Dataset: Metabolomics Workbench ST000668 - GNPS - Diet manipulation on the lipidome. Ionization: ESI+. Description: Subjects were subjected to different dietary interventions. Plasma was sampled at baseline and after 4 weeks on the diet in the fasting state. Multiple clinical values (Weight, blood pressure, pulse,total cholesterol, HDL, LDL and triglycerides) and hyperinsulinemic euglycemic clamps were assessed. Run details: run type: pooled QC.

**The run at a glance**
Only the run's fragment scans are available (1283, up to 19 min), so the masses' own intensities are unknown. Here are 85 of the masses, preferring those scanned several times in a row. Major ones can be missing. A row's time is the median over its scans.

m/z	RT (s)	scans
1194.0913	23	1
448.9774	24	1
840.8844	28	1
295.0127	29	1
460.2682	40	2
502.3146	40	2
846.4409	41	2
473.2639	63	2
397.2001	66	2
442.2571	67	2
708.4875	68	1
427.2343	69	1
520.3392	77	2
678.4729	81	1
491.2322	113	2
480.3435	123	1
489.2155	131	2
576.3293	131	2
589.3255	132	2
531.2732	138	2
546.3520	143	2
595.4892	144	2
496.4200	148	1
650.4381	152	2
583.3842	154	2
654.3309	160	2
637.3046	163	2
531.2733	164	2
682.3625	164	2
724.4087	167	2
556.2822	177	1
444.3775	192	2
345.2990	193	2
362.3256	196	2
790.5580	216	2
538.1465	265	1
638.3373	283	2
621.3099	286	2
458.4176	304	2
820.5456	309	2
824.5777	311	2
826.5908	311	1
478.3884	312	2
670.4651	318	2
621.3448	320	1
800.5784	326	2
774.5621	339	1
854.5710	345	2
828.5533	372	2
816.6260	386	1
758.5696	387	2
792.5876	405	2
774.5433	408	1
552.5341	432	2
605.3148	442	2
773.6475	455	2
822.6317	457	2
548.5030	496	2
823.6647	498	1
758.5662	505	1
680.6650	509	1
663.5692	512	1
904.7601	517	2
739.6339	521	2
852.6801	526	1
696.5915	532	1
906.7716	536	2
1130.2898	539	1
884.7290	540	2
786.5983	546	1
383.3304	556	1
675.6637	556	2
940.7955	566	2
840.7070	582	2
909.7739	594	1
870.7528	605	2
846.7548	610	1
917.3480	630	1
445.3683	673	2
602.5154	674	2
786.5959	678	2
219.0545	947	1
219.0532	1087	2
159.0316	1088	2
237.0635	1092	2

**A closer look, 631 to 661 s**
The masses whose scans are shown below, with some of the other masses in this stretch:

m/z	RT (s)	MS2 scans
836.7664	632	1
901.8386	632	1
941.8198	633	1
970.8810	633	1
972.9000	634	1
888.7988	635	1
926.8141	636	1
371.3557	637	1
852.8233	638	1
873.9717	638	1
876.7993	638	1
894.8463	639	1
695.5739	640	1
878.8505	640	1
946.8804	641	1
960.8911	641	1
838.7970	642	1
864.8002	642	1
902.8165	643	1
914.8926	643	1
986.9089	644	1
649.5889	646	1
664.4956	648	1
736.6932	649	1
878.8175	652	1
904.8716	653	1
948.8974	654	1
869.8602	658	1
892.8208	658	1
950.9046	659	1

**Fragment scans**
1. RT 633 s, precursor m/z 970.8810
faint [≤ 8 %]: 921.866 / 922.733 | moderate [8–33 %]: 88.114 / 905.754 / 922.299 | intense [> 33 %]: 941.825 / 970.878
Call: Best ion formula, uncertain: C62H116NO6+. Much of the strong signal is not assigned to this ion.

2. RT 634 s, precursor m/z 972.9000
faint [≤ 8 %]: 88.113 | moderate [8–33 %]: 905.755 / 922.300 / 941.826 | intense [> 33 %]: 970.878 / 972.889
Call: Best ion formula, uncertain: C62H118NO6+. A better scan would help confirm this.

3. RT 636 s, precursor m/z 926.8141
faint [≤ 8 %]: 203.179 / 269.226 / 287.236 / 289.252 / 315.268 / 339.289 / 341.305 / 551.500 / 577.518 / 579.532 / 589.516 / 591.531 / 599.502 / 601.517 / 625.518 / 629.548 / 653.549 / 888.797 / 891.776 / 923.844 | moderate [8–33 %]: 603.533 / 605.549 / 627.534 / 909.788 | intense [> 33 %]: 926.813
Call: Ion formula C59H108NO6+; adduct and structure open.
Peaks: 203.179 C15H23+; 269.226 C20H29+; 287.236 C20H31O+; 289.252 C20H33O+; 315.268 C22H35O+; 339.289 C21H39O3+; 341.305 C21H41O3+; 577.518 C37H69O4+; 579.532 C37H71O4+; 589.516 C38H69O4+; 591.531 C38H71O4+; 599.502 C39H67O4+; 601.517 C39H69O4+; 603.533 C39H71O4+; 605.549 C39H73O4+; 625.518 C41H69O4+; 627.534 C41H71O4+; 629.548 C41H73O4+; 653.549 C43H73O4+; 888.797 C56H106NO6+ loss of C3H2; 891.776 C59H103O5+ loss of H2O + NH3; 909.788 C59H105O6+ loss of NH3; 926.813 C59H108NO6+ precursor

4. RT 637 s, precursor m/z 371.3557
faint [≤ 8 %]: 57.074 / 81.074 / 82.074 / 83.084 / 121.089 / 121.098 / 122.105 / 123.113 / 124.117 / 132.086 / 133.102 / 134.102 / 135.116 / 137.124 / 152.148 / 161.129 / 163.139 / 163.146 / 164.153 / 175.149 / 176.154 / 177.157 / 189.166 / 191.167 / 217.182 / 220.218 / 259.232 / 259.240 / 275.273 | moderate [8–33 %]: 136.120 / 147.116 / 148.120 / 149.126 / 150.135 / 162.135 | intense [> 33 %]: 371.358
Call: Small ions: 147.116 C11H15+, 133.102 C10H13+, 83.084 C6H11+.

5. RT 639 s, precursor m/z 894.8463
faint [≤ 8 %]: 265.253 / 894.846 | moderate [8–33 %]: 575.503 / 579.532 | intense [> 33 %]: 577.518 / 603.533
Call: Ion formula C56H112NO6+; adduct and structure open. Much of the strong signal is not assigned to this ion.

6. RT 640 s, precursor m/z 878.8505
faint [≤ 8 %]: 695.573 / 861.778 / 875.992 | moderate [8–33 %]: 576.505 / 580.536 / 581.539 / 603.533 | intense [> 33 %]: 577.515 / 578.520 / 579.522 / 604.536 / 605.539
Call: Best ion formula, uncertain: C56H112NO5+. Much of the strong signal is not assigned to this ion.

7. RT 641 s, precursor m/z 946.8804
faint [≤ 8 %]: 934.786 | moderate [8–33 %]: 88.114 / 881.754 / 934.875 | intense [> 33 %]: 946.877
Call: Best ion formula, uncertain: C60H116NO6+. A better scan would help confirm this.

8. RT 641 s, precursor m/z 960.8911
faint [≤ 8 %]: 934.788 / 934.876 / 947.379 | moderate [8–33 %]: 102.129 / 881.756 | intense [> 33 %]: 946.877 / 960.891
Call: Best ion formula, uncertain: C61H118NO6+.
Peaks: 934.876 C59H116NO6+ loss of C2H2; 946.877 C60H116NO6+ loss of CH2; 960.891 C61H118NO6+ precursor

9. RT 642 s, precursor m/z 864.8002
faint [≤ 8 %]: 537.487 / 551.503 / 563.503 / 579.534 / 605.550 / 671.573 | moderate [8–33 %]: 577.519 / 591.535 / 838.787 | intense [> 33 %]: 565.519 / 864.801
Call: Ion formula C54H106NO6+; adduct and structure open.
Peaks: 537.487 C34H65O4+; 551.503 C35H67O4+; 563.503 C36H67O4+; 565.519 C36H69O4+; 577.519 C37H69O4+; 579.534 C37H71O4+; 591.535 C38H71O4+; 605.550 C39H73O4+; 838.787 C52H104NO6+ loss of C2H2; 864.801 C54H106NO6+ precursor

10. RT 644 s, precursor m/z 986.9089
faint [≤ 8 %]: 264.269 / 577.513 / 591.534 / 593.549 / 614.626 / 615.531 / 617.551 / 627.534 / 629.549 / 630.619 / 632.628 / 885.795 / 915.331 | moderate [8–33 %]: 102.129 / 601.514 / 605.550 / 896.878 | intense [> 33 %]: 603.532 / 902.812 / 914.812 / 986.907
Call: Ion formula C63H120NO6+; adduct and structure open. Class: Glycerolipids.
Peaks: 593.549 C38H73O4+; 601.514 C39H69O4+; 603.532 C39H71O4+; 605.550 C39H73O4+; 615.531 C40H71O4+; 617.551 C40H73O4+; 629.549 C41H73O4+; 896.878 C60H114NO3+ loss of C3H6O3; 902.812 C57H108NO6+ loss of C6H12; 914.812 C58H108NO6+ loss of C5H12; 986.907 C63H120NO6+ precursor

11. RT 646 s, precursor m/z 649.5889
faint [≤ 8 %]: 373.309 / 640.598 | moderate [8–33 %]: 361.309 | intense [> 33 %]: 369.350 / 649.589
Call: A weak lead: CE 18:2, C45H76O2, [M+H]+.
Peaks: 361.309 C24H41O2+; 369.350 C27H45+; 373.309 C25H41O2+; 649.589 C45H77O2+ precursor

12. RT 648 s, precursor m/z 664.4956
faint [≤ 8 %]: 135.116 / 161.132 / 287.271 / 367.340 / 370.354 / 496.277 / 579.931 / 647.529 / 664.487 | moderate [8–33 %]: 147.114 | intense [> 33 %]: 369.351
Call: Best ion formula, uncertain: C39H70NO5S+.
Peaks: 135.116 C10H15+; 161.132 C12H17+; 367.340 C24H47S+; 369.351 C27H45+

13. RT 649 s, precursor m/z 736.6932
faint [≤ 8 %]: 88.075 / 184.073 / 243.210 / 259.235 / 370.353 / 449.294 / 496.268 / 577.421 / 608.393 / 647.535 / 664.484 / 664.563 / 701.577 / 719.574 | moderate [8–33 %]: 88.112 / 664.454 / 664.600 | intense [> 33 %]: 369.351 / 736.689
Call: Best ion formula, uncertain: C50H90NO2+.
Peaks: 369.351 C27H45+; 664.600 C45H78NO2+ loss of C5H12; 736.689 C50H90NO2+ precursor

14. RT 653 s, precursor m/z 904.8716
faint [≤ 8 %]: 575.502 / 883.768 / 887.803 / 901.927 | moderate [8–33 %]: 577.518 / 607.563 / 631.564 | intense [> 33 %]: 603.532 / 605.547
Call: Best ion formula, uncertain: C58H114NO5+. Another ion of the same compound would help confirm this.
Peaks: 577.518 C37H69O4+; 605.547 C39H73O4+; 607.563 C39H75O4+

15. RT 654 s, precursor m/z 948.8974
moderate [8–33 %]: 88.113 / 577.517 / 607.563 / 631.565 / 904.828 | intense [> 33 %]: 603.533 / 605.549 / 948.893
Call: Ion formula C60H118NO6+; adduct and structure open. Class: Glycerolipids.
Peaks: 577.517 C37H69O4+; 605.549 C39H73O4+; 607.563 C39H75O4+; 904.828 C57H110NO6+ loss of C3H8; 948.893 C60H118NO6+ precursor

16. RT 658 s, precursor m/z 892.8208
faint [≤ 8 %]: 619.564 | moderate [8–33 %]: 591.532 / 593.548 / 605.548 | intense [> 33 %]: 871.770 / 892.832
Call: Best ion formula, uncertain: C56H108NO6+. The selected precursor is its M+2 isotope peak.

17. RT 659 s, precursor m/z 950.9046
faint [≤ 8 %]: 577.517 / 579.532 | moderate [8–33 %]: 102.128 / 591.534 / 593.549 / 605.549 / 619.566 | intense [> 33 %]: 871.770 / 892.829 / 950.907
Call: Best ion formula, uncertain: C60H120NO6+.
Peaks: 593.549 C38H73O4+; 892.829 C56H110NO6+ loss of C4H10; 950.907 C60H120NO6+ precursor

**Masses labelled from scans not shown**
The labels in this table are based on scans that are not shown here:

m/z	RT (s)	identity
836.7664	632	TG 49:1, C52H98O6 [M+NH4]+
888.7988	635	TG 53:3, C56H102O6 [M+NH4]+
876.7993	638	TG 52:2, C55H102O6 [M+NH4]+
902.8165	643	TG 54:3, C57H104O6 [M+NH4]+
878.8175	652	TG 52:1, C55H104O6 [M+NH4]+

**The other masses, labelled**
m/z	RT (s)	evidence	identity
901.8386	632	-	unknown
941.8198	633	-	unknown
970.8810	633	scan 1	tentatively C62H116NO6+ (the spectrum may be mixed)
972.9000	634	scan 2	tentatively C62H118NO6+
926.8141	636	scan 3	C59H108NO6+
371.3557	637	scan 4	unknown
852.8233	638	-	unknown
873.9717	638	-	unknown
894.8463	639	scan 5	probably C56H112NO6+ (the spectrum may be mixed)
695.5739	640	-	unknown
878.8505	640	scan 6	tentatively C56H112NO5+ (the spectrum may be mixed)
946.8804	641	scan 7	tentatively C60H116NO6+
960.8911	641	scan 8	tentatively C61H118NO6+
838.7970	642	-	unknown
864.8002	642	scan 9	C54H106NO6+
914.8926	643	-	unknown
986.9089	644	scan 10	C63H120NO6+
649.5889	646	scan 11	tentatively CE 18:2, C45H76O2 [M+H]+
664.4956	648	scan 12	tentatively C39H70NO5S+
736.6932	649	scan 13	tentatively C50H90NO2+
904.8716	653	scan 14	tentatively C58H114NO5+
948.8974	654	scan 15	C60H118NO6+
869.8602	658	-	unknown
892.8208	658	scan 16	perhaps an isotope peak of C56H108NO6+
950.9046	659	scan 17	tentatively C60H120NO6+